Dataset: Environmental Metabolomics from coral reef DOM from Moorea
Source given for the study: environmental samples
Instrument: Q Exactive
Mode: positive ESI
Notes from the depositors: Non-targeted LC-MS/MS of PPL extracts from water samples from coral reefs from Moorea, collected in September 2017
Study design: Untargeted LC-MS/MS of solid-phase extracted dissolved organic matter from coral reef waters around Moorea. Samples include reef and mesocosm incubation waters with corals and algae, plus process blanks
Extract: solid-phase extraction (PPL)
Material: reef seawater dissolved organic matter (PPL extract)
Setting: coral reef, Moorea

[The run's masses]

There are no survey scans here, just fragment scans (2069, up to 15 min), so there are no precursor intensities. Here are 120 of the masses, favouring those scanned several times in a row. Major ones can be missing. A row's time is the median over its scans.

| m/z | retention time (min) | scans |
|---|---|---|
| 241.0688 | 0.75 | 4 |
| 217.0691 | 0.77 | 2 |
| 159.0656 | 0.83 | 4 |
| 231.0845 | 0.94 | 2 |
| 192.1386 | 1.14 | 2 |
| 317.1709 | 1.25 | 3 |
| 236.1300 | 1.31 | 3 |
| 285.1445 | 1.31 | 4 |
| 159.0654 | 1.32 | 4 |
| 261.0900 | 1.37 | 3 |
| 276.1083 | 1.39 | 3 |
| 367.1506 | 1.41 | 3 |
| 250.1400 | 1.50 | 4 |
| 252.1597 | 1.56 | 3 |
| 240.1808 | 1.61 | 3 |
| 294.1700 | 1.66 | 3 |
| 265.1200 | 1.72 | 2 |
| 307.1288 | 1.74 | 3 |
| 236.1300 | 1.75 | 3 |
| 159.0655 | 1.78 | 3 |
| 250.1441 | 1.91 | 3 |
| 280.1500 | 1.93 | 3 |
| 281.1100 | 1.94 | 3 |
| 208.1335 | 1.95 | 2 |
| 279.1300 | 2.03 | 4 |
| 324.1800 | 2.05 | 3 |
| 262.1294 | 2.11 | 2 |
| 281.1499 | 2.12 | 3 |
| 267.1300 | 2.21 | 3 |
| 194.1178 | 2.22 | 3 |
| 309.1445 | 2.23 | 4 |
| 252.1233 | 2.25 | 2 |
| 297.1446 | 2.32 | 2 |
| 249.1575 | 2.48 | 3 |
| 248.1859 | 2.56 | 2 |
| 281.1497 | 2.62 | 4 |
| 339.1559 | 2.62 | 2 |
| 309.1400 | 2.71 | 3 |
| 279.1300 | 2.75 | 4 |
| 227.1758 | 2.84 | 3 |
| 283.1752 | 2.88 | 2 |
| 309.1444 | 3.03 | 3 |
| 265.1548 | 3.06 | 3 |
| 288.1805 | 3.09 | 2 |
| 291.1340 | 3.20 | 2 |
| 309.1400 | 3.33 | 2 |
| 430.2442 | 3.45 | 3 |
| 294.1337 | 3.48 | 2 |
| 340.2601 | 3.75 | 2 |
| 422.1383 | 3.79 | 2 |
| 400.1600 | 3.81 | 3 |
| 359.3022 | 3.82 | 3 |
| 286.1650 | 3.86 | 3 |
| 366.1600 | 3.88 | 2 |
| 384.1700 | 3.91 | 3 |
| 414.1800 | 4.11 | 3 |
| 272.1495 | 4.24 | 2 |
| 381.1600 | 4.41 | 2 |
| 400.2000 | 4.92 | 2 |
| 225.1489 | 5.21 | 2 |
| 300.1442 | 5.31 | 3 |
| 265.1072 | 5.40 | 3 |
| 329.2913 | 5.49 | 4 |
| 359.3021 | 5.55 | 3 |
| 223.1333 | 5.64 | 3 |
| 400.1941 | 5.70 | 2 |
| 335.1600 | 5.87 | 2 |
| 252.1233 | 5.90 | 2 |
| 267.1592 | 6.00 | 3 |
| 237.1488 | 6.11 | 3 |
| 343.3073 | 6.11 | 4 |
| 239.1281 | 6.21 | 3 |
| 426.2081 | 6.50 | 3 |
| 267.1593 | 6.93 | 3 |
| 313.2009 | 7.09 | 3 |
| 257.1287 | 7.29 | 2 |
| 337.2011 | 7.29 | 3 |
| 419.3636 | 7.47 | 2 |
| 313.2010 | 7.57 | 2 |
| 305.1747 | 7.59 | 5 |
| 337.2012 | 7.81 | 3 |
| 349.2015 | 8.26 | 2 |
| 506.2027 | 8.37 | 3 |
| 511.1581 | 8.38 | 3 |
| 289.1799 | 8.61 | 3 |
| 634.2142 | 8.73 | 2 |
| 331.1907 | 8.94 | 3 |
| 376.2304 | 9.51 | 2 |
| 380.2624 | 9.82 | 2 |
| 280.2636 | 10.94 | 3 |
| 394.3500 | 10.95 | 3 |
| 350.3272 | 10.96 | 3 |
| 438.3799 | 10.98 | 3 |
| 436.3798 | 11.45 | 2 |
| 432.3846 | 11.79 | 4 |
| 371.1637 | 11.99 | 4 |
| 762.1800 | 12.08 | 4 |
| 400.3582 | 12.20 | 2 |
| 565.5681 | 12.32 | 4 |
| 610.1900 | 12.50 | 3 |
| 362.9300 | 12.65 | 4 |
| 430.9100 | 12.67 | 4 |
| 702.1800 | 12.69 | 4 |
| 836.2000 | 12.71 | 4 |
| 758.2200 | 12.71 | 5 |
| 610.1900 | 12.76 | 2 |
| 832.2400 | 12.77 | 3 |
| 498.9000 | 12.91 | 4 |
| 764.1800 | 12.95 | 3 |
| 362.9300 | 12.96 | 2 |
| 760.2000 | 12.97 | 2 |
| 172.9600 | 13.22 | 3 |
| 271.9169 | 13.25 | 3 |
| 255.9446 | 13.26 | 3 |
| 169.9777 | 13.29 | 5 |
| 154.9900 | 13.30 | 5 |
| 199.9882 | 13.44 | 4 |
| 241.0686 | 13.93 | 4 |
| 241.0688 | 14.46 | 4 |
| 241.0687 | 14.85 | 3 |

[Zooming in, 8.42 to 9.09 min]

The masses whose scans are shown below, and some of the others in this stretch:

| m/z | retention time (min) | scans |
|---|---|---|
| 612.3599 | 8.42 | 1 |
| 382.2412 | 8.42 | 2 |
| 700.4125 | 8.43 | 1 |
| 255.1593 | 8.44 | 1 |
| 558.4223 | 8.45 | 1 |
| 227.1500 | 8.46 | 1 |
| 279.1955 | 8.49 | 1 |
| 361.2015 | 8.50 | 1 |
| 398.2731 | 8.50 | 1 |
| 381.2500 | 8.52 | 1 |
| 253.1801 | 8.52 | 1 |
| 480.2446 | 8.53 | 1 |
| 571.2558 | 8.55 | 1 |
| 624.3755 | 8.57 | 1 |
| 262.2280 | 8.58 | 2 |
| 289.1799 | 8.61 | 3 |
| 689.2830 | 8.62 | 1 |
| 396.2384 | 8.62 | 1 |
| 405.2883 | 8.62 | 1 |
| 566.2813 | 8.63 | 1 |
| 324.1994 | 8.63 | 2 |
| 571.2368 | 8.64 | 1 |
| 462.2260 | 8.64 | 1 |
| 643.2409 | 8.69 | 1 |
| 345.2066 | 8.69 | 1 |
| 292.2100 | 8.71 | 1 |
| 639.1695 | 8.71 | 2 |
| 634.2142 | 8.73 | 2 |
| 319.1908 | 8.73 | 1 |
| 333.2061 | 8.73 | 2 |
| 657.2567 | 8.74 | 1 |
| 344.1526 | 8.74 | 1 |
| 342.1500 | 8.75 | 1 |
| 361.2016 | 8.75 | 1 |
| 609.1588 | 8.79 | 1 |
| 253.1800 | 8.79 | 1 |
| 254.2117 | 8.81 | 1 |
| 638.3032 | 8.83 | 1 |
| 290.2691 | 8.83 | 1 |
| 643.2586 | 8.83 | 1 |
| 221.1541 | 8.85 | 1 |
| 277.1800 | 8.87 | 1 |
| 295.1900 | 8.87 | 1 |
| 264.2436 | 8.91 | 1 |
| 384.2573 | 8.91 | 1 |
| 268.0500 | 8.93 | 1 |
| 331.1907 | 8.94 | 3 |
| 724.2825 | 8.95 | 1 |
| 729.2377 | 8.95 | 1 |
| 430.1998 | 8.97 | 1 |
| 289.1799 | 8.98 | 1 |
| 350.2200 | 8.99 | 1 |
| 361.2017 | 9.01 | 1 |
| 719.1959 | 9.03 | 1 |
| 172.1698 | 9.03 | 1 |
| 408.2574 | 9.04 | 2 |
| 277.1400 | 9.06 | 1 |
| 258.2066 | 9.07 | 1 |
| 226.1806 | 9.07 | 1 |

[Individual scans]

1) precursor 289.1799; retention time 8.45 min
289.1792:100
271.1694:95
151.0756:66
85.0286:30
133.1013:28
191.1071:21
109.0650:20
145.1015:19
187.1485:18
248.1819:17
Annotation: Fragment formulas: 271.1694 C18H23O2+, 151.0756 C9H11O2+, 85.0286 C4H5O2+. Ion formula C18H25O3+; adduct and structure open.

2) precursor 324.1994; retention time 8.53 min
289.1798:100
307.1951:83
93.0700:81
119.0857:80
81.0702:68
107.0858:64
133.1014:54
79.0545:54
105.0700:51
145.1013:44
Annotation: Tentative composition C18H30NO2S+.

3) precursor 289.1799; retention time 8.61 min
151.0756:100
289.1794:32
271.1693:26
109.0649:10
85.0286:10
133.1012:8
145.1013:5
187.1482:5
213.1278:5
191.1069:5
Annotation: Ion formula C18H25O3+; adduct and structure open.

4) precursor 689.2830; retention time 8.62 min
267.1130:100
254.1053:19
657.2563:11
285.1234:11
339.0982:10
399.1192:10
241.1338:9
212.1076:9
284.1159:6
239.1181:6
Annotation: Mass differences fit CH4O to 657.2563. Fragments: 657.2563 C35H37N4O9+, 267.1130 C16H15N2O2+. Tentative composition C36H41N4O10+.

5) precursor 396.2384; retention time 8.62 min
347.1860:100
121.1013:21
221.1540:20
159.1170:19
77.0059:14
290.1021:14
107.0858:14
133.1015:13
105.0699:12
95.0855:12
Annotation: C21H34NO6+; most likely C21H30O6 as [M+NH4]+. No structure assigned.

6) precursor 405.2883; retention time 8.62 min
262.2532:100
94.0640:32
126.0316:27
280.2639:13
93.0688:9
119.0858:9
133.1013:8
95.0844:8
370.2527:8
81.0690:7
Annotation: Assigned ions: 280.2639 C18H34NO+, 262.2532 C18H32N+, 133.1013 C10H13+, 126.0316 C2H9NO3P+, 119.0858 C9H11+. Tentative composition C20H42N2O4P+.
Candidates for C20H41N2O4P [M+H]+, with the chance of each:
0.13 CCCCCCCCCC=CCCC=CC(O)C(N)COP(=O)(O)CCN (in silico)
0.87 not listed

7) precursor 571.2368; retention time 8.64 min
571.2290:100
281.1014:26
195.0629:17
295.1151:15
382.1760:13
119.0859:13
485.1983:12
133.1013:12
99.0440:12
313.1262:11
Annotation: Fragments with one fitting formula: 133.1013 C10H13+, 119.0859 C9H11+, 99.0440 C5H7O2+.

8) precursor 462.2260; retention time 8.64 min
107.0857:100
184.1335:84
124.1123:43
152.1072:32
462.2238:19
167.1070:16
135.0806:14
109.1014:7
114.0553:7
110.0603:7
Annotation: Fragments with one fitting formula: 167.1070 C10H15O2+, 152.1072 C9H14NO+, 135.0806 C9H11O+, 124.1123 C8H14N+, 107.0857 C8H11+. Candidate ion formulas, none certain: C21H37NO8P+ 0.88. The first would be C21H36NO8P as [M+H]+.

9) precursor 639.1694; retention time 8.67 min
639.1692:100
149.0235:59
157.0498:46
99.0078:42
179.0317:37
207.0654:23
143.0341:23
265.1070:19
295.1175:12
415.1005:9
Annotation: Fragments with one fitting formula: 157.0498 C7H9O4+, 143.0341 C6H7O4+, 99.0078 C4H3O3+. Candidate ion formulas, none certain: C30H32NaO14+ 0.45.

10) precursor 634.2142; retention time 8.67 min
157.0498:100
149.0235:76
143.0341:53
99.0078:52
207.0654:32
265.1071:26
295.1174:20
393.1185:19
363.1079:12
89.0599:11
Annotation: Fragments with one fitting formula: 157.0498 C7H9O4+, 143.0341 C6H7O4+, 99.0078 C4H3O3+, 89.0599 C4H9O2+. Candidate ion formulas, none certain: C30H36NO14+ 0.84.

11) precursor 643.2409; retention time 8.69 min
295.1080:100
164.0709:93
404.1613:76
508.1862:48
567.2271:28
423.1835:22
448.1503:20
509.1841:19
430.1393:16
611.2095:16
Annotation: Candidate ion formulas, none certain: C34H35N4O9+ 0.10.

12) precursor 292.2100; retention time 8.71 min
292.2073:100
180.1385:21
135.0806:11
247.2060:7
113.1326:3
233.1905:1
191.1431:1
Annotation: Fragments with one fitting formula: 113.1326 C8H17+.

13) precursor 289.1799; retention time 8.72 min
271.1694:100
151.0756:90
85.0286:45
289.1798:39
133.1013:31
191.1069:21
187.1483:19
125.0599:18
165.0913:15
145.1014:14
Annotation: Ion formula C18H25O3+; adduct and structure open.

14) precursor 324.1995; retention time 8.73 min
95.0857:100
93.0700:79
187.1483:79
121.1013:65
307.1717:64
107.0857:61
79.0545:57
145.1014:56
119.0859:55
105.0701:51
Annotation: Tentative composition C18H30NO2S+.

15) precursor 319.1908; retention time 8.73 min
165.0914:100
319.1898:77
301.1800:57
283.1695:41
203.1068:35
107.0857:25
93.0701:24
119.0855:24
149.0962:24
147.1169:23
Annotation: C19H27O4+; most likely C19H26O4 as [M+H]+. No structure assigned.
Candidates for C19H26O4 [M+H]+, with the chance of each:
0.12 Cc1c(C)c2c(c(C)c1O)C=CC(C)(CCCC(C)C(=O)O)O2 (in silico)
0.88 not listed

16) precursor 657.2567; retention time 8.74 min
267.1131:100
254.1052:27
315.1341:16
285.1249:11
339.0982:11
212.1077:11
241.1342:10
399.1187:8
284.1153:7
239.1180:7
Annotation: Fragment formulas: 399.1187 C20H19N2O7+, 339.0982 C18H15N2O5+, 315.1341 C17H19N2O4+, 267.1131 C16H15N2O2+, 241.1342 C15H17N2O+, 212.1077 C14H14NO+. Tentative composition C35H37N4O9+. Likely class: Tetrapyrroles and derivatives.

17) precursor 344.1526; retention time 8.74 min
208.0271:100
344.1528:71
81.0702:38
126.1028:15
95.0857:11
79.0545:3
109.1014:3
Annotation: Tentative composition C19H23ClN3O+.

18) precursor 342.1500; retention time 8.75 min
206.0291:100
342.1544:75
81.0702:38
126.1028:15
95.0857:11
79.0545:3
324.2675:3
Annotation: Fragments with one fitting formula: 126.1028 C6H12N3+, 95.0857 C7H11+, 81.0702 C6H9+.

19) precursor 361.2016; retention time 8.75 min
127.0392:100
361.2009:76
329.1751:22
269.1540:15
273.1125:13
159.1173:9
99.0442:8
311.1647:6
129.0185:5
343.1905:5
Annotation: Ion formula C21H29O5+; adduct and structure open.

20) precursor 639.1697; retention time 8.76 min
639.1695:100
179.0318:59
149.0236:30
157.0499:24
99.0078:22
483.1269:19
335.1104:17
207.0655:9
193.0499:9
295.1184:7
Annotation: Fragments with one fitting formula: 157.0499 C7H9O4+, 99.0078 C4H3O3+. Candidate ion formulas, none certain: C30H32NaO14+ 0.45.

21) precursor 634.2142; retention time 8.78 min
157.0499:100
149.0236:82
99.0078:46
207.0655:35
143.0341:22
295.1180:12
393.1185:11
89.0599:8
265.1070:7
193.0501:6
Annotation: Fragments with one fitting formula: 157.0499 C7H9O4+, 143.0341 C6H7O4+, 99.0078 C4H3O3+, 89.0599 C4H9O2+. Candidate ion formulas, none certain: C30H36NO14+ 0.85.

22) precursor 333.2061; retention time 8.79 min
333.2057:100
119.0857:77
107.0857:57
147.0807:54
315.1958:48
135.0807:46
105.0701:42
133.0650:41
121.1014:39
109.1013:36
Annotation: C20H29O4+; most likely C20H28O4 as [M+H]+. No structure assigned.

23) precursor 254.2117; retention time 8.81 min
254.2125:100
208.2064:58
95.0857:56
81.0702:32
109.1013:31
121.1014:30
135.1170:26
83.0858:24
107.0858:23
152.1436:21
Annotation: Ion formula C15H28NO2+; adduct and structure open.

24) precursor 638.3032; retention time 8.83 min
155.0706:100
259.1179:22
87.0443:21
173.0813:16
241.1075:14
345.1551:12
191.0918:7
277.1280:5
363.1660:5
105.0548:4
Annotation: Peaks explained: 259.1179 C12H19O6+, 173.0813 C8H13O4+, 155.0706 C8H11O3+, 87.0443 C4H7O2+. [M+NH4]+ of C28H44O15, probably CC(O)CC(=O)OC(C)CC(=O)OC(C)CC(=O)OC(C)CC(=O)OC(C)CC(=O)OC(C)CC(=O)OC(C)CC(=O)O. Likely class: Carboxylic acids and derivatives.
Candidates for C28H44O15 [M+NH4]+, with the chance of each:
0.75 CC(O)CC(=O)OC(C)CC(=O)OC(C)CC(=O)OC(C)CC(=O)OC(C)CC(=O)OC(C)CC(=O)OC(C)CC(=O)O
0.25 not listed

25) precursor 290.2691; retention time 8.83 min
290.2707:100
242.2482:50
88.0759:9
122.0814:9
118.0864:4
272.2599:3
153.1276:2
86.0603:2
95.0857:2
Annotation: Ion formula C16H36NO3+; adduct and structure open. Likely class: Organonitrogen compounds.

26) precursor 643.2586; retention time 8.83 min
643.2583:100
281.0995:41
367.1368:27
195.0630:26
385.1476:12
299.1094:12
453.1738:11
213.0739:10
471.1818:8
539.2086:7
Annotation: Comes out with scan 24, and together they fit one molecule, C28H44O15, as [M+NH4]+ there and [M+Na]+ here. [M+Na]+ of C28H44O15, probably CC(O)CC(=O)OC(C)CC(=O)OC(C)CC(=O)OC(C)CC(=O)OC(C)CC(=O)OC(C)CC(=O)OC(C)CC(=O)O. Likely class: Carboxylic acids and derivatives.
Candidates for C28H44O15 [M+Na]+, with the chance of each:
0.79 CC(O)CC(=O)OC(C)CC(=O)OC(C)CC(=O)OC(C)CC(=O)OC(C)CC(=O)OC(C)CC(=O)OC(C)CC(=O)O
0.21 not listed

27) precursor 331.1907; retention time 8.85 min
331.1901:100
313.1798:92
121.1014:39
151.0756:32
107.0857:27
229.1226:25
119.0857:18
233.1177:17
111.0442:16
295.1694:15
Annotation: Fragments: 313.1798 C20H25O3+, 151.0756 C9H11O2+, 121.1014 C9H13+, 107.0857 C8H11+. Ion formula C20H27O4+; adduct and structure open.

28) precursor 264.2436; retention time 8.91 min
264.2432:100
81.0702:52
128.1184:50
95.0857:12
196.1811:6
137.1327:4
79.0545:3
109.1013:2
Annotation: Mass differences fit C5H8 to 196.1811. Candidate ion formulas, none certain: C16H30N3+ 0.88. Assuming C16H30N3+: fragments: 196.1811 C11H22N3+, 137.1327 C10H17+, 128.1184 C6H14N3+, 95.0857 C7H11+, 81.0702 C6H9+, 79.0545 C6H7+. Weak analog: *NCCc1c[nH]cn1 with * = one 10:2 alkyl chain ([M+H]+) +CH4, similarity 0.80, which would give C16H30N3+.

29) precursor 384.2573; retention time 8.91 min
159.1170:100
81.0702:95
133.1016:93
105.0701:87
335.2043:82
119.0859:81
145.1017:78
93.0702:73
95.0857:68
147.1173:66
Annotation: Tentative composition C21H38NO3S+.

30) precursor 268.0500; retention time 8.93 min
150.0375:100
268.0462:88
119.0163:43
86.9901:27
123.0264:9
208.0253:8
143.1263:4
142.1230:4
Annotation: Not annotated.

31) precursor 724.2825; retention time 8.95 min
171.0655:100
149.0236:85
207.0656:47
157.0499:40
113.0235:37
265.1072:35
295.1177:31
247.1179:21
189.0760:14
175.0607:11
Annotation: C34H46NO16+; most likely C34H42O16 as [M+NH4]+. No structure assigned.

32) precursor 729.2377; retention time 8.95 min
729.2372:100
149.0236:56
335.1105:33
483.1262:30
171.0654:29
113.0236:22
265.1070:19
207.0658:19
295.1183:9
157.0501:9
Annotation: Elutes with scan 31, and together they fit one molecule, C34H42O16, as [M+NH4]+ there and [M+Na]+ here. That would make the ion C34H42NaO16+.

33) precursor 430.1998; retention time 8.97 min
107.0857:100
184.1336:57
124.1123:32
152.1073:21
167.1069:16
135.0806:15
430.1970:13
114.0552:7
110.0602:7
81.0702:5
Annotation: Ion formula C21H33ClNO6+; adduct and structure open. A better scan would help confirm this.

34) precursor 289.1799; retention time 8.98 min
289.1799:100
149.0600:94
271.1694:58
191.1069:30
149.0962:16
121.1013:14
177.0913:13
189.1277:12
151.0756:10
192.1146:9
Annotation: Ion formula C18H25O3+; adduct and structure open.

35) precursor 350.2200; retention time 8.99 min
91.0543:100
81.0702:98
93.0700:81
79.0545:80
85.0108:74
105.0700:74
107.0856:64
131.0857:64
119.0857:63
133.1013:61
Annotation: Fragments with one fitting formula: 105.0700 C8H9+, 93.0700 C7H9+, 91.0543 C7H7+, 81.0702 C6H9+, 79.0545 C6H7+.

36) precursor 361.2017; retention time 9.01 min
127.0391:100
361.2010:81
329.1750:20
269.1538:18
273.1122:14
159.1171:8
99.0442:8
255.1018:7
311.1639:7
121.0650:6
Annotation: Ion formula C21H29O5+; adduct and structure open.

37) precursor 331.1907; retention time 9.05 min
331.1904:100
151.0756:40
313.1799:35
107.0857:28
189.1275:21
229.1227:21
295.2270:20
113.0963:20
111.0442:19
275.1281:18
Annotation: Peaks explained: 313.1799 C20H25O3+, 189.1275 C13H17O+, 151.0756 C9H11O2+, 107.0857 C8H11+. Ion formula C20H27O4+; adduct and structure open.

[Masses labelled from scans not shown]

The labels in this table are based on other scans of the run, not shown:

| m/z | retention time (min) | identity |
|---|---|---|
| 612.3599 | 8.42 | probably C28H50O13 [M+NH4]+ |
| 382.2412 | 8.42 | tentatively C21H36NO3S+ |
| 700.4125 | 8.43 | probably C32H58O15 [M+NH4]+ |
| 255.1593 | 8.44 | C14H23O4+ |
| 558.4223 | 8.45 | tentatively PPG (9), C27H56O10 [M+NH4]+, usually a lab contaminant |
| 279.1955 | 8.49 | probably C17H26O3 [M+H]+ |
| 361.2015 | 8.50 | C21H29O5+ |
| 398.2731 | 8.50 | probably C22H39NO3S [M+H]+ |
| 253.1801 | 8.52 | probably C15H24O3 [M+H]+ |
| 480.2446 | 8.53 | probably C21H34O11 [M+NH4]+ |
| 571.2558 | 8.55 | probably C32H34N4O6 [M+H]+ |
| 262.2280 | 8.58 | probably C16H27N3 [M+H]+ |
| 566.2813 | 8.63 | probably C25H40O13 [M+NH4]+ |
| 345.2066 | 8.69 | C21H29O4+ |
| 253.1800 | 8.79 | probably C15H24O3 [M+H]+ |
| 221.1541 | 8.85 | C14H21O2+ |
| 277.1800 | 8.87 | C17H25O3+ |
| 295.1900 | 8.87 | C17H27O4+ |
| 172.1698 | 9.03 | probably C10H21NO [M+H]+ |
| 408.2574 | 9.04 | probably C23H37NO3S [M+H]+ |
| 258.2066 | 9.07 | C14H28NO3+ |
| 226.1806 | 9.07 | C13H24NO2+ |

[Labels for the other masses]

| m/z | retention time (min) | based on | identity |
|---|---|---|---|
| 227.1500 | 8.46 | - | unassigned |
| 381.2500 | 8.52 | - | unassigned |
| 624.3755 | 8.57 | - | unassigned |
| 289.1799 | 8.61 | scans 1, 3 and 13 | C18H25O3+ |
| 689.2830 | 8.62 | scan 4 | tentatively C36H41N4O10+ |
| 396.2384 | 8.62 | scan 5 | probably C21H30O6 [M+NH4]+ |
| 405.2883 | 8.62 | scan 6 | tentatively C20H42N2O4P+ |
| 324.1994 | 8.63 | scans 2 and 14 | tentatively C18H30NO2S+ |
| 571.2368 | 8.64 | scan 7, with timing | probably [M+Na]+ of the molecule that gives 566.2813 (C25H40O13) |
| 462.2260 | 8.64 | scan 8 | unassigned |
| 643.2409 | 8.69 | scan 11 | unassigned |
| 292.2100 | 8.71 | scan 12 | unassigned |
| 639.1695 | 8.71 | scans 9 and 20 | unassigned |
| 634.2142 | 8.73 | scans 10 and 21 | unassigned |
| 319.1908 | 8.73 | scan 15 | probably C19H26O4 [M+H]+ |
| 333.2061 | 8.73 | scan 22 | probably C20H28O4 [M+H]+ |
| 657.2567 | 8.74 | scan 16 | tentatively C35H37N4O9+ |
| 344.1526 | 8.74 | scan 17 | tentatively C19H23ClN3O+ |
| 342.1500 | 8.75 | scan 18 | unassigned |
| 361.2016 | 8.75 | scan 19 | C21H29O5+ |
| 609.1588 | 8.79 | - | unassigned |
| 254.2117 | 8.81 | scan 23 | C15H28NO2+ |
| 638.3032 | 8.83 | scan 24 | likely CC(O)CC(=O)OC(C)CC(=O)OC(C)CC(=O)OC(C)CC(=O)OC(C)CC(=O)OC(C)CC(=O)OC(C)CC(=O)O, C28H44O15 [M+NH4]+, usually a lab contaminant |
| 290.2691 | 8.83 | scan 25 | C16H36NO3+ |
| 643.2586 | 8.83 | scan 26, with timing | probably [M+Na]+ of the molecule that gives 638.3032 (C28H44O15), usually a lab contaminant |
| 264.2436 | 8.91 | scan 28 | unassigned |
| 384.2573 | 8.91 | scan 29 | tentatively C21H38NO3S+ |
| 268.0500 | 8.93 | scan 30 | unassigned |
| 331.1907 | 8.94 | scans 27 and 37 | C20H27O4+ |
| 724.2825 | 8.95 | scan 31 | probably C34H42O16 [M+NH4]+ |
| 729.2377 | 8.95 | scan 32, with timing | probably [M+Na]+ of the molecule that gives 724.2825 (C34H42O16) |
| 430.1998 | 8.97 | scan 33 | probably C21H33ClNO6+ |
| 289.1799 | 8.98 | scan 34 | C18H25O3+ |
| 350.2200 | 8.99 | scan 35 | unassigned |
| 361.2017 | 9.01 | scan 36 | C21H29O5+ |
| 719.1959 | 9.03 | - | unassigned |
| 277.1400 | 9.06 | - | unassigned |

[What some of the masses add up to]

- At 8.63 min, 2 masses probably come from one molecule, C25H40O13: 566.2813 [M+NH4]+ and 571.2368 [M+Na]+.
- At 8.83 min, 2 masses probably come from one molecule, likely CC(O)CC(=O)OC(C)CC(=O)OC(C)CC(=O)OC(C)CC(=O)OC(C)CC(=O)OC(C)CC(=O)OC(C)CC(=O)O (C28H44O15), usually a lab contaminant: 638.3032 [M+NH4]+ and 643.2586 [M+Na]+.
- At 8.95 min, 2 masses probably come from one molecule, C34H42O16: 724.2825 [M+NH4]+ and 729.2377 [M+Na]+.